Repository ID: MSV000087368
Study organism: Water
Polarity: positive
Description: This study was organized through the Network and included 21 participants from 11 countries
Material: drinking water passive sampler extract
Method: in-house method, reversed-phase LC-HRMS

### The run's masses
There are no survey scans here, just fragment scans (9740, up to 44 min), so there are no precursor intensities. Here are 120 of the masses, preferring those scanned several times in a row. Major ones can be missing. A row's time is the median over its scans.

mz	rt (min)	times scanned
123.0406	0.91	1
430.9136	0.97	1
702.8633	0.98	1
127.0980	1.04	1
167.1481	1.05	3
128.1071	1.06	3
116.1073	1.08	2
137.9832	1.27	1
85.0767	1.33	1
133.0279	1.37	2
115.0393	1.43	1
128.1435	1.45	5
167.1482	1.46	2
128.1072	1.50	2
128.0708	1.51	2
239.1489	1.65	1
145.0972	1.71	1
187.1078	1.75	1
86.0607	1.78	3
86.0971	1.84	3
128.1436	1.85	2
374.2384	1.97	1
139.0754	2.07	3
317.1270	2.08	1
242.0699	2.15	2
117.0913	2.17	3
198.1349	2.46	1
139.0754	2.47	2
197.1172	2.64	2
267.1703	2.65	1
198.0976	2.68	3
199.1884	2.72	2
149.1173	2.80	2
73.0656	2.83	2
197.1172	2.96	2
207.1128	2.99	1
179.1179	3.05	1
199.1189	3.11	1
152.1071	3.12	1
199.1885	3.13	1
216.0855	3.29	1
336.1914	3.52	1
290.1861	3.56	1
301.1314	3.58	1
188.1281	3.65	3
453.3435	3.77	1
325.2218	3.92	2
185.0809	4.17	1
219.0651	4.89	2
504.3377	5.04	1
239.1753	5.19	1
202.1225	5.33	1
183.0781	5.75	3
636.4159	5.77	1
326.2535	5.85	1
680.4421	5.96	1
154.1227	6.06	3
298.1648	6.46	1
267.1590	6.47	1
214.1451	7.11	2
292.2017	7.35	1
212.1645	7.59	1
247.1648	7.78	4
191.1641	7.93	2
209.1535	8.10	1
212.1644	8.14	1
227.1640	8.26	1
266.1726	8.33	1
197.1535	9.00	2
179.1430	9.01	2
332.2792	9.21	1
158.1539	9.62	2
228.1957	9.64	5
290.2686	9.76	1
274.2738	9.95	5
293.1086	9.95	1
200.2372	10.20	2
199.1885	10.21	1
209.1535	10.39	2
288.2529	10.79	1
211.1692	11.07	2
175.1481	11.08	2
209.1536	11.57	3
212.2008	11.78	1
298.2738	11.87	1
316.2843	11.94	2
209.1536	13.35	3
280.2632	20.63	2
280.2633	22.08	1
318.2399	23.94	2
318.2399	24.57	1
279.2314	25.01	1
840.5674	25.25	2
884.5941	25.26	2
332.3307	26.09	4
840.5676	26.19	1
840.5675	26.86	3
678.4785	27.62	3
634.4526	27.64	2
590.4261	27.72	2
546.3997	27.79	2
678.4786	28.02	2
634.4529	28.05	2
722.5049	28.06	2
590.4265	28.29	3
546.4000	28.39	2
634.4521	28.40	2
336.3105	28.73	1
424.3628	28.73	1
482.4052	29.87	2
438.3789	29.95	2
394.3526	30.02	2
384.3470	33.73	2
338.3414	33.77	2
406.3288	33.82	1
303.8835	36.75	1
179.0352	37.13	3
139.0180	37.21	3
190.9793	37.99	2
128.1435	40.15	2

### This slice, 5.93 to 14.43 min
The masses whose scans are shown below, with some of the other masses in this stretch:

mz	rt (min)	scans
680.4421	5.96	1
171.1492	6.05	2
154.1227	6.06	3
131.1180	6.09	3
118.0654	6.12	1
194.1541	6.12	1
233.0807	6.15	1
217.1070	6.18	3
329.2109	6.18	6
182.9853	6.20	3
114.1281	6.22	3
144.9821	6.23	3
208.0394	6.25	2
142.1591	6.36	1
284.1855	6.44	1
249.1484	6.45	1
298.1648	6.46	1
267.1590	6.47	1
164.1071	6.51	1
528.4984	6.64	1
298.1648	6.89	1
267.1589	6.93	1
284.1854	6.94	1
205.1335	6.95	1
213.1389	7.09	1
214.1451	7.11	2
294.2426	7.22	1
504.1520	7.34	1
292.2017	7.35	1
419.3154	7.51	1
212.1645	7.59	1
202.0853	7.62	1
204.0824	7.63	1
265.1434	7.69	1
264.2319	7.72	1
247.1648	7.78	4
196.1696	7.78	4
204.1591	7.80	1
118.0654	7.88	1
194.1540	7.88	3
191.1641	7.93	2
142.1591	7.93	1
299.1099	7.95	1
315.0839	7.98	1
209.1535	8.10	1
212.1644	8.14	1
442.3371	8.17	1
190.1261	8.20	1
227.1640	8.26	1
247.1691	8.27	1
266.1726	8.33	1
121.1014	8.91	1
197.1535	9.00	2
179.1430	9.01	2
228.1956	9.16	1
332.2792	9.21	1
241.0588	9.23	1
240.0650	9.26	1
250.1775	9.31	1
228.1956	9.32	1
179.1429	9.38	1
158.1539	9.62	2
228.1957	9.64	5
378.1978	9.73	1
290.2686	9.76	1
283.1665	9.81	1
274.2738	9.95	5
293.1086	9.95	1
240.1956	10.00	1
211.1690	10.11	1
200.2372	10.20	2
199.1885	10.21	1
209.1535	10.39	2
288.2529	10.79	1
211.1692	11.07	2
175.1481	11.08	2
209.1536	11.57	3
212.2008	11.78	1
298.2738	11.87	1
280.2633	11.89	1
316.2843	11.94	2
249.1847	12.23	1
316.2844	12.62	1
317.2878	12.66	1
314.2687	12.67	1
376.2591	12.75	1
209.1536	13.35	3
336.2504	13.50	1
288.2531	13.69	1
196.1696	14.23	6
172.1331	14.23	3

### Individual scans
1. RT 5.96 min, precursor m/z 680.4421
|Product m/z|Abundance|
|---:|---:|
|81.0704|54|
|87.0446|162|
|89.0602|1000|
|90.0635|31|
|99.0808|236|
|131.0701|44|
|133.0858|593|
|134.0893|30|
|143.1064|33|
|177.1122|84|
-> Tentatively OCCOCCOCCOCCOCCOCCOCCCCOCCOCCOCCOCCOCCOCCOCCO or a related isomer (C30H62O15, [M+NH4]+). Likely class: Organooxygen compounds.
Assigned peaks: 177.1122 C8H17O4+; 133.0858 C6H13O3+; 131.0701 C6H11O3+; 99.0808 C6H11O+; 89.0602 C4H9O2+; 87.0446 C4H7O2+; 81.0704 C6H9+

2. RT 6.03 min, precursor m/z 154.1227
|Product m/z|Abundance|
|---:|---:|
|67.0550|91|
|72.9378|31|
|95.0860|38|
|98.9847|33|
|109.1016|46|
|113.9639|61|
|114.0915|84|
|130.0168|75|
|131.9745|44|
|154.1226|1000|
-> The ion is C9H16NO+. This scan alone may not settle the call.
Assigned peaks: 154.1226 C9H16NO+ (precursor); 114.0915 C6H12NO+ (loss of C3H4); 109.1016 C8H13+ (loss of CH3NO); 95.0860 C7H11+ (loss of C2H5NO); 67.0550 C5H7+ (loss of C4H9NO)
Possible structures for C9H15NO [M+H]+ (probability): Gabapentin-lactam, O=C1CC2(CCCCC2)CN1, p=0.11; other, p=0.89

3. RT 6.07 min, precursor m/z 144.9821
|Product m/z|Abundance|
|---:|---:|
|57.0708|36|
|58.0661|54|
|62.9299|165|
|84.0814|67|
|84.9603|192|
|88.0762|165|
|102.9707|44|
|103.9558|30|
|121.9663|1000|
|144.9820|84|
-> Probably not a sample metabolite as such: iron adduct ion, FeC3H7NO2+.

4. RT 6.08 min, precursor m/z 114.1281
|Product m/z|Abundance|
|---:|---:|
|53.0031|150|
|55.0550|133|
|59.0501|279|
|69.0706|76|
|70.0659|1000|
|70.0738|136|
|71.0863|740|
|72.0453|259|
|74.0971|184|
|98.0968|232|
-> Tentative composition C7H16N+.
Assigned peaks: 98.0968 C6H12N+ (loss of CH4); 74.0971 C4H12N+ (loss of C3H4); 71.0863 C5H11+ (loss of C2H5N); 70.0659 C4H8N+ (loss of C3H8); 69.0706 C5H9+ (loss of C2H7N); 55.0550 C4H7+ (loss of C3H9N)

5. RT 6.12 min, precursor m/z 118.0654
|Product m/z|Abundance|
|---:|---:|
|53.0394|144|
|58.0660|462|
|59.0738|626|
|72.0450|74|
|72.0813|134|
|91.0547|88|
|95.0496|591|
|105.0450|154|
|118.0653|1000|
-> Tentative composition C8H8N+. This spectrum alone may not be enough to confirm it.

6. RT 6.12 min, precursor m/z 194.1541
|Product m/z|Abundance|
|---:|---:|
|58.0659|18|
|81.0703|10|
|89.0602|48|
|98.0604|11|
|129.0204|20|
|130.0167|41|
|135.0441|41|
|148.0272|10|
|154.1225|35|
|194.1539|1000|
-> Tentative composition C12H20NO+. This spectrum alone may not be enough to confirm it.

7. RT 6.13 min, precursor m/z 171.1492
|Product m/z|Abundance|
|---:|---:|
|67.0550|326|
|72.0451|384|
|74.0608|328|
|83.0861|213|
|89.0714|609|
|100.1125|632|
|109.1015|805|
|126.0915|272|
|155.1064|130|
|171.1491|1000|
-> Likely formula C9H18N2O ([M+H]+, ion C9H19N2O+).
Assigned peaks: 171.1491 C9H19N2O+ (precursor); 126.0915 C7H12NO+ (loss of C2H7N); 109.1015 C8H13+ (loss of CH6N2O); 100.1125 C6H14N+ (loss of C3H5NO); 89.0714 C3H9N2O+ (loss of C6H10); 83.0861 C6H11+ (loss of C3H8N2O); 74.0608 C3H8NO+ (loss of C6H11N); 72.0451 C3H6NO+ (loss of C6H13N); 67.0550 C5H7+

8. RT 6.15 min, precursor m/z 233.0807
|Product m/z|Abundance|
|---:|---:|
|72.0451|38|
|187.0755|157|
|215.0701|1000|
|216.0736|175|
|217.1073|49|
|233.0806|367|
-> Likely formula C13H12O4 ([M+H]+, ion C13H13O4+).
Assigned peaks: 233.0806 C13H13O4+ (precursor); 215.0701 C13H11O3+ (loss of H2O); 187.0755 C12H11O2+ (loss of CH2O2)

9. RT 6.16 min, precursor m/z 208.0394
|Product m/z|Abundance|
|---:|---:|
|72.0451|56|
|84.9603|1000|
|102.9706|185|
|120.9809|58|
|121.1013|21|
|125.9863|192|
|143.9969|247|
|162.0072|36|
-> Probably not a sample metabolite as such: calcium adduct ion, CaC7H10N3O2+.

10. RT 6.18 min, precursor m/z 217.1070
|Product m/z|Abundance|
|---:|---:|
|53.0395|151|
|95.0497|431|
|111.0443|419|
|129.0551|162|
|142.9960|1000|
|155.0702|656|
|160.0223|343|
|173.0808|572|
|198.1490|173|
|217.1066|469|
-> Tentative composition C10H17O5+.
Assigned peaks: 217.1066 C10H17O5+ (precursor); 173.0808 C8H13O4+ (loss of C2H4O); 155.0702 C8H11O3+ (loss of C2H6O2); 129.0551 C6H9O3+ (loss of C4H8O2); 111.0443 C6H7O2+; 95.0497 C6H7O+; 53.0395 C4H5+

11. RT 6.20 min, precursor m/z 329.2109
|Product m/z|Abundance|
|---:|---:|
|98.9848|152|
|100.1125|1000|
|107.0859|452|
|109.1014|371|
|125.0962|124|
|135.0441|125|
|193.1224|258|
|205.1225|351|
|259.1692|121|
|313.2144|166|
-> Likely formula C21H28O3 ([M+H]+, ion C21H29O3+).
Assigned peaks: 259.1692 C17H23O2+ (loss of C4H6O); 205.1225 C13H17O2+; 193.1224 C12H17O2+; 135.0441 C8H7O2+; 125.0962 C8H13O+; 109.1014 C8H13+; 107.0859 C8H11+

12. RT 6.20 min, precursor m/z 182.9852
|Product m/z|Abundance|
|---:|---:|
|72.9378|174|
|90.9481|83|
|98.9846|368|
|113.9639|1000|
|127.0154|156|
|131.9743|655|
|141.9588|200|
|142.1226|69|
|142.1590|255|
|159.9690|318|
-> Probably not a sample metabolite as such: iron adduct ion, FeC5H7N2O2+.

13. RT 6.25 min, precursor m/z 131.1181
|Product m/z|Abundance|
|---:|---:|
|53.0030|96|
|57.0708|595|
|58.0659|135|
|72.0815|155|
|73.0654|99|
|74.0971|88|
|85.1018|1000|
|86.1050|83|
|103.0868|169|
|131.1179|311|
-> Likely formula C6H14N2O ([M+H]+, ion C6H15N2O+).
Assigned peaks: 131.1179 C6H15N2O+ (precursor); 103.0868 C4H11N2O+ (loss of C2H4); 74.0971 C4H12N+ (loss of C2H3NO); 73.0654 C4H9O+ (loss of C2H6N2); 72.0815 C4H10N+ (loss of C2H5NO); 58.0659 C3H8N+ (loss of C3H7NO); 57.0708 C4H9+ (loss of C2H6N2O); 53.0030 C3HO+
Possible structures for C6H14N2O [M+H]+ (probability): N-butyl-N-ethylnitrous amide, CCCCN(CC)N=O, p=0.31; other, p=0.69

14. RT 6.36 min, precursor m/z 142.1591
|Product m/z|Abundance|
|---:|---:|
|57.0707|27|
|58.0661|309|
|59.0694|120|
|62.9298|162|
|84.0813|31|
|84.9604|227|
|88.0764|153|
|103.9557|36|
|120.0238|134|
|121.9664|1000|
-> The ion is C9H20N+. This scan alone may not settle the call. Much of the strong signal is not assigned to this ion.

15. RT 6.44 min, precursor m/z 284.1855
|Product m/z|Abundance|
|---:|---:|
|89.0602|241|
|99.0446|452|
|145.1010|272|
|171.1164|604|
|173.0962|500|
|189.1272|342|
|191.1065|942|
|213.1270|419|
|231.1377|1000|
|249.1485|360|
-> Likely formula C15H22O4 ([M+NH4]+, ion C15H26NO4+).
Assigned peaks: 249.1485 C15H21O3+ (loss of H2O + NH3); 231.1377 C15H19O2+ (loss of 2 H2O + NH3); 213.1270 C15H17O+; 191.1065 C12H15O2+; 189.1272 C13H17O+; 173.0962 C12H13O+; 171.1164 C13H15+; 145.1010 C11H13+; 99.0446 C5H7O2+

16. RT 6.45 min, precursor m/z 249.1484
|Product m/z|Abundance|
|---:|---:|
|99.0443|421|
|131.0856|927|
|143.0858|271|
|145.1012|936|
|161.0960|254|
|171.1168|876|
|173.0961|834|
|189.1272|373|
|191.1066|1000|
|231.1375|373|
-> Appears at about the same time as scan 15, and the two masses fit one molecule, C15H22O4, as [M+NH4]+ there and [M+H-H2O]+ here. So this ion is probably C15H21O3+.
Assigned peaks: 231.1375 C15H19O2+ (loss of H2O); 191.1066 C12H15O2+ (loss of C3H6O); 189.1272 C13H17O+ (loss of C2H4O2); 173.0961 C12H13O+ (loss of C3H8O2); 171.1168 C13H15+ (loss of C2H6O3); 161.0960 C11H13O+ (loss of C4H8O2); 145.1012 C11H13+; 143.0858 C11H11+; 131.0856 C10H11+; 99.0443 C5H7O2+

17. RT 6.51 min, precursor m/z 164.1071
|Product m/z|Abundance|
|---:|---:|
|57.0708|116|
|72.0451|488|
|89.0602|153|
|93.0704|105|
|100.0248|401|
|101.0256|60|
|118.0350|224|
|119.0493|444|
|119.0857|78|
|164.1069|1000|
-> Likely formula C10H13NO ([M+H]+, ion C10H14NO+).
Assigned peaks: 164.1069 C10H14NO+ (precursor); 119.0857 C9H11+ (loss of CH3NO); 119.0493 C8H7O+ (loss of C2H7N); 93.0704 C7H9+ (loss of C3H5NO); 72.0451 C3H6NO+ (loss of C7H8); 57.0708 C4H9+

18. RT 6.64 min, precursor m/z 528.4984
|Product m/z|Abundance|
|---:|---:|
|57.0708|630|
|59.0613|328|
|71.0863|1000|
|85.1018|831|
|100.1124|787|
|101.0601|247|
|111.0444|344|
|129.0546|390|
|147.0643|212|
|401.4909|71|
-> The ion is C32H66NO4+.
Assigned peaks: 147.0643 C6H11O4+; 129.0546 C6H9O3+; 111.0444 C6H7O2+; 101.0601 C5H9O2+; 85.1018 C6H13+; 71.0863 C5H11+; 57.0708 C4H9+

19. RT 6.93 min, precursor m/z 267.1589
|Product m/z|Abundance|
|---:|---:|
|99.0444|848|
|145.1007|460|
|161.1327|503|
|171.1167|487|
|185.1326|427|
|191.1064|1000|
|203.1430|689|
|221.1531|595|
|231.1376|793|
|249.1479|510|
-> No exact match. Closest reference: artemisinin, CC1CCC2C(C)C(=O)OC3OC4(C)CCC1C32OO4 ([M+H-H2O]+ 265.1434), shifted by +2.0157 (+H2). That gives C15H23O4+. The link is tentative.
Assigned peaks: 249.1479 C15H21O3+ (loss of H2O); 231.1376 C15H19O2+ (loss of 2 H2O); 221.1531 C14H21O2+ (loss of CH2O2); 203.1430 C14H19O+ (loss of CH2O2 + H2O); 191.1064 C12H15O2+ (loss of C3H8O2); 185.1326 C14H17+; 161.1327 C12H17+; 145.1007 C11H13+; 99.0444 C5H7O2+

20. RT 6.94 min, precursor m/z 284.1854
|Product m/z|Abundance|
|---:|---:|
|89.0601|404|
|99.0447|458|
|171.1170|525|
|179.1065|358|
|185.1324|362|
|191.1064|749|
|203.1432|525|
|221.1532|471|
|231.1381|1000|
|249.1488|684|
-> The ion is C15H26NO4+.
Assigned peaks: 249.1488 C15H21O3+ (loss of H2O + NH3); 231.1381 C15H19O2+ (loss of 2 H2O + NH3); 221.1532 C14H21O2+ (loss of CH5NO2); 203.1432 C14H19O+; 191.1064 C12H15O2+; 185.1324 C14H17+; 179.1065 C11H15O2+; 171.1170 C13H15+; 99.0447 C5H7O2+

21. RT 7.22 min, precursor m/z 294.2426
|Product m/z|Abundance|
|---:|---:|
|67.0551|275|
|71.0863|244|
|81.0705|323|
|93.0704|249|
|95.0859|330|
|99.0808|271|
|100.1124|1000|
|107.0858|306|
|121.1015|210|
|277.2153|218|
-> The ion is C18H32NO2+.
Assigned peaks: 277.2153 C18H29O2+ (loss of NH3); 121.1015 C9H13+; 107.0858 C8H11+; 99.0808 C6H11O+; 95.0859 C7H11+; 93.0704 C7H9+; 81.0705 C6H9+; 71.0863 C5H11+; 67.0551 C5H7+

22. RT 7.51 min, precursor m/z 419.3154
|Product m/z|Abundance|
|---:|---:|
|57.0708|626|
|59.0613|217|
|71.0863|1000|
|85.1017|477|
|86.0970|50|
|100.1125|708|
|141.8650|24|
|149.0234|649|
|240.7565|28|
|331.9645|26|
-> Tentative composition C26H43O4+. This spectrum alone may not be enough to confirm it.
Assigned peaks: 149.0234 C8H5O3+; 85.1017 C6H13+; 71.0863 C5H11+; 57.0708 C4H9+

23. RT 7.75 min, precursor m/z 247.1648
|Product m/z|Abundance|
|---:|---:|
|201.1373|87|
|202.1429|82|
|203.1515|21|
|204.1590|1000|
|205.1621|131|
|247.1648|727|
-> Mass differences fit HNCO to 204.1590. Tentative formulas, best first: C11H23N2O4+ 0.34.

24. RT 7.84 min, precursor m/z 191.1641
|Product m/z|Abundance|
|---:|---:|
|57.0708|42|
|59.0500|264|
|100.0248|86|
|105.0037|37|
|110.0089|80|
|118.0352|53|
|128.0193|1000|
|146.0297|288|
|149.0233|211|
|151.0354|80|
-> Tentative composition C10H23O3+. This spectrum alone may not be enough to confirm it. Much of the strong signal is not assigned to this ion.

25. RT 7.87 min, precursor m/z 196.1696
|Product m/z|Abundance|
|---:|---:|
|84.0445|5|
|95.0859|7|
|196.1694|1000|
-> The ion is C12H22NO+.
Assigned peaks: 196.1694 C12H22NO+ (precursor); 95.0859 C7H11+; 84.0445 C4H6NO+

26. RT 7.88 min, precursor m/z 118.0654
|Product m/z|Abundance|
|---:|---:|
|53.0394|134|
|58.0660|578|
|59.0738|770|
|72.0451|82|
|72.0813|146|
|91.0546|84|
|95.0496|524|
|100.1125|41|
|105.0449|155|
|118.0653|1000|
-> Tentative composition C8H8N+. This spectrum alone may not be enough to confirm it.

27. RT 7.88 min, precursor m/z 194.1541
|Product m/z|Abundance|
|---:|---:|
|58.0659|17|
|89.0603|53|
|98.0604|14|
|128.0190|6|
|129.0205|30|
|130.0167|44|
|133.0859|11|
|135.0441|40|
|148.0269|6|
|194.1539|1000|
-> Tentative composition C12H20NO+. This spectrum alone may not be enough to confirm it.

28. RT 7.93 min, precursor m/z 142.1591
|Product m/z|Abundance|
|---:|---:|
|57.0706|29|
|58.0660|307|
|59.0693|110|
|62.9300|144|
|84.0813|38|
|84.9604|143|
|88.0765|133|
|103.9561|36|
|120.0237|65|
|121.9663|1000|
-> Tentative composition C9H20N+. This spectrum alone may not be enough to confirm it. Much of the strong signal is not assigned to this ion.

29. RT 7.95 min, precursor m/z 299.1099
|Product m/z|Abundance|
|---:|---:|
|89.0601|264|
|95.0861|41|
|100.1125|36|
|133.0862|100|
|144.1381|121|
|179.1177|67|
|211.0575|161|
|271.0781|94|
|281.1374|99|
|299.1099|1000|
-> Tentatively Triethyl citrate, CCOC(=O)CC(O)(CC(=O)OCC)C(=O)OCC or a related isomer (C12H20O7, [M+Na]+).
Assigned peaks: 299.1099 C12H20NaO7+ (precursor); 271.0781 C10H16NaO7+ (loss of C2H4); 211.0575 C8H12NaO5+ (loss of C4H8O2); 133.0862 C6H13O3+; 95.0861 C7H11+; 89.0601 C4H9O2+
Possible structures for C12H20O7 [M+Na]+ (probability): Triethyl citrate, CCOC(=O)CC(O)(CC(=O)OCC)C(=O)OCC, p=0.24; other, p=0.76

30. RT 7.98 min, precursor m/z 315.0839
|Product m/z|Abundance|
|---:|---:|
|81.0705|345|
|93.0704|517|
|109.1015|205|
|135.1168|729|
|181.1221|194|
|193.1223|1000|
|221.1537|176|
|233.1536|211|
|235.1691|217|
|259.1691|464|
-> Appears at about the same time as scan 29, and together they fit one molecule, C12H20O7, as [M+Na]+ there and [M+K]+ here. So this ion is probably C12H20KO7+.

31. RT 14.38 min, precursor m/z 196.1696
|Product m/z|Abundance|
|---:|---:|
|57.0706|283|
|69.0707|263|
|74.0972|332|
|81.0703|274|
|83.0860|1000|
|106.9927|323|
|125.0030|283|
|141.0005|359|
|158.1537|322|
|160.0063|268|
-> The ion is C12H22NO+.
Assigned peaks: 158.1537 C9H20NO+ (loss of C3H2); 83.0860 C6H11+; 81.0703 C6H9+; 74.0972 C4H12N+; 69.0707 C5H9+; 57.0706 C4H9+

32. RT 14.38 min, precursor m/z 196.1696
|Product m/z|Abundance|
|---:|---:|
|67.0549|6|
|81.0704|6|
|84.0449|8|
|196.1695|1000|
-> The ion is C12H22NO+.
Assigned peaks: 196.1695 C12H22NO+ (precursor); 84.0449 C4H6NO+; 81.0704 C6H9+; 67.0549 C5H7+

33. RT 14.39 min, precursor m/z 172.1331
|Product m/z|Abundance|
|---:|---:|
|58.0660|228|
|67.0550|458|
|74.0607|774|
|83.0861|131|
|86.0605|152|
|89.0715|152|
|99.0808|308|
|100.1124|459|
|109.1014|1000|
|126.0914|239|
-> The ion is C9H18NO2+.
Assigned peaks: 109.1014 C8H13+ (loss of CH5NO2); 99.0808 C6H11O+ (loss of C3H7NO); 83.0861 C6H11+ (loss of C3H7NO2); 67.0550 C5H7+

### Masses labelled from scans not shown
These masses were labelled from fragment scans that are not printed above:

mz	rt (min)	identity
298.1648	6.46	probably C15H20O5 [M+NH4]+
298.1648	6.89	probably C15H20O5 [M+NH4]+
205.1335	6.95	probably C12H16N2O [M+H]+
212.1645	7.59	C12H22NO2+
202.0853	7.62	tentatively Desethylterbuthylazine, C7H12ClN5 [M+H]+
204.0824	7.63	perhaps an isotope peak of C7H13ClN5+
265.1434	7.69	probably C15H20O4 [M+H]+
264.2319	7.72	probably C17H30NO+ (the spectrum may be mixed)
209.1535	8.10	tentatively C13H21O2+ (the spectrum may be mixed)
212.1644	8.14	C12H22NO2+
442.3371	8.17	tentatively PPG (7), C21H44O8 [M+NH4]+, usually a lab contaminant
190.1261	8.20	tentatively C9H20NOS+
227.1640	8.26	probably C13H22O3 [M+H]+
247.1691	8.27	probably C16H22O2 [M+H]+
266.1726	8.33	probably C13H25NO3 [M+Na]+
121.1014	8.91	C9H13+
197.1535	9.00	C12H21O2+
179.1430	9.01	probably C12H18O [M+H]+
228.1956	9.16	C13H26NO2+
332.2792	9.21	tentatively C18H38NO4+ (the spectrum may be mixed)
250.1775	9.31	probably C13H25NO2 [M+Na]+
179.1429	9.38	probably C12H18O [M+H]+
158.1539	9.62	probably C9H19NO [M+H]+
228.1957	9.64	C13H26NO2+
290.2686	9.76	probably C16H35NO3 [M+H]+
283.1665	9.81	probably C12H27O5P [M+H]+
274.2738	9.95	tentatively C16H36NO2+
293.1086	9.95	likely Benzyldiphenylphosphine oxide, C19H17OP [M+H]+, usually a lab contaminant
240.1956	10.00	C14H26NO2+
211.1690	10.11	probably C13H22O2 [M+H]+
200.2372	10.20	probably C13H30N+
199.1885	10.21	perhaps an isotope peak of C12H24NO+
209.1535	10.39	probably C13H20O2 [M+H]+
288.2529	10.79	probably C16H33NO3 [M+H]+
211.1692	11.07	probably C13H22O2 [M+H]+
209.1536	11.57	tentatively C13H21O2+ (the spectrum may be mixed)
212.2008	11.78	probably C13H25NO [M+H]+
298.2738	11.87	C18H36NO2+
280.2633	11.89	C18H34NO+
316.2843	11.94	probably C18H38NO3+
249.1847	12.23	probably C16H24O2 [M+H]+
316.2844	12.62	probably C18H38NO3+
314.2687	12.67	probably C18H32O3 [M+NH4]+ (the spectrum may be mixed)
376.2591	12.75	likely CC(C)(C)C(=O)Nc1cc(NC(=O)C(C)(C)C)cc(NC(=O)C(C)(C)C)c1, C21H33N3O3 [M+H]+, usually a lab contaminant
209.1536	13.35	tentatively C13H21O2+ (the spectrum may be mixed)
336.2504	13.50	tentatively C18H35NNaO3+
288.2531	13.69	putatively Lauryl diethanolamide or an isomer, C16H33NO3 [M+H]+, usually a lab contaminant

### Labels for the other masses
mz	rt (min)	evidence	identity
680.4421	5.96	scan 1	tentatively OCCOCCOCCOCCOCCOCCOCCCCOCCOCCOCCOCCOCCOCCOCCO or an isomer, C30H62O15 [M+NH4]+, usually a lab contaminant
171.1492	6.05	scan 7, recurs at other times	probably C9H18N2O [M+H]+ (perhaps background, or a peak's tail)
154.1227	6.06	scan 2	probably C9H16NO+
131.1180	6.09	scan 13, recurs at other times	probably C6H14N2O [M+H]+ (perhaps background, or a peak's tail)
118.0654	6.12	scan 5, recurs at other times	tentatively C8H8N+ (perhaps background, or a peak's tail)
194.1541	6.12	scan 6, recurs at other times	tentatively C12H20NO+ (perhaps background, or a peak's tail)
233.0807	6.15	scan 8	probably C13H12O4 [M+H]+
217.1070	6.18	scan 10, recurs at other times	tentatively C10H17O5+ (perhaps background, or a peak's tail)
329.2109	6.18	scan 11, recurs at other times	probably C21H28O3 [M+H]+ (perhaps background, or a peak's tail)
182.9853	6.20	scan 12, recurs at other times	probably an iron adduct ion (perhaps background, or a peak's tail)
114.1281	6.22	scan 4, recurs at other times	tentatively C7H16N+ (perhaps background, or a peak's tail)
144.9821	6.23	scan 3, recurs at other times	probably an iron adduct ion (perhaps background, or a peak's tail)
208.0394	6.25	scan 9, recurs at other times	probably a calcium adduct ion (perhaps background, or a peak's tail)
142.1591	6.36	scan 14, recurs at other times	probably C9H20N+ (the spectrum may be mixed) (perhaps background, or a peak's tail)
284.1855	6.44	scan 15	probably C15H22O4 [M+NH4]+
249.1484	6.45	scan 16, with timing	probably [M+H-H2O]+ of the molecule that gives 284.1855 (C15H22O4)
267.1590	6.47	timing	probably [M+H]+ of the molecule that gives 284.1855 (C15H22O4)
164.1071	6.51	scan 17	probably C10H13NO [M+H]+
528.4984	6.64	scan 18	C32H66NO4+
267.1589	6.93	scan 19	C15H23O4+
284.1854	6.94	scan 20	C15H26NO4+
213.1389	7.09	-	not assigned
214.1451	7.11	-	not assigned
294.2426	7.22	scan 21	C18H32NO2+
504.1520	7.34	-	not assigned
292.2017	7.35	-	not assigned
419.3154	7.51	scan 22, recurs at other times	tentatively C26H43O4+ (perhaps background, or a peak's tail)
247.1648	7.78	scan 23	not assigned
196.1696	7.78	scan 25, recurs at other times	C12H22NO+ (perhaps background, or a peak's tail)
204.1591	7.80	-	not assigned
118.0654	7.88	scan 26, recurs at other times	tentatively C8H8N+ (perhaps background, or a peak's tail)
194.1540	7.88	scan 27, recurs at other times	tentatively C12H20NO+ (perhaps background, or a peak's tail)
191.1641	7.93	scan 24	tentatively C10H23O3+ (the spectrum may be mixed)
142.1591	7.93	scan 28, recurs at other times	tentatively C9H20N+ (the spectrum may be mixed) (perhaps background, or a peak's tail)
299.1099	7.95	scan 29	tentatively Triethyl citrate or an isomer, C12H20O7 [M+Na]+, usually a lab contaminant
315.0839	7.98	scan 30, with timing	probably [M+K]+ of the molecule that gives 299.1099 (tentatively Triethyl citrate or an isomer), usually a lab contaminant
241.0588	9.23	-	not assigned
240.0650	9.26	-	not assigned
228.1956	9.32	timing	probably [M+H]+ of the molecule that gives 250.1775 (C13H25NO2)
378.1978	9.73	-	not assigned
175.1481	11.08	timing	probably [M+H-2H2O]+ of the molecule that gives 211.1692 (C13H22O2)
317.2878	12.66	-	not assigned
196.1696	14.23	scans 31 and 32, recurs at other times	C12H22NO+ (perhaps background, or a peak's tail)
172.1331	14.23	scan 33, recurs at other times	C9H18NO2+ (perhaps background, or a peak's tail)

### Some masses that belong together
- At 6.44 min, 3 masses probably come from one molecule, C15H22O4: 284.1855 [M+NH4]+, 267.1590 [M+H]+ and 249.1484 [M+H-H2O]+.
- At 7.95 min, 2 masses probably come from one molecule, tentatively Triethyl citrate or an isomer (C12H20O7), usually a lab contaminant: 299.1099 [M+Na]+ and 315.0839 [M+K]+.
- At 9.31 min, 2 masses probably come from one molecule, C13H25NO2: 250.1775 [M+Na]+ and 228.1956 [M+H]+.
- At 11.07 min, 2 masses probably come from one molecule, C13H22O2: 211.1692 [M+H]+ and 175.1481 [M+H-2H2O]+.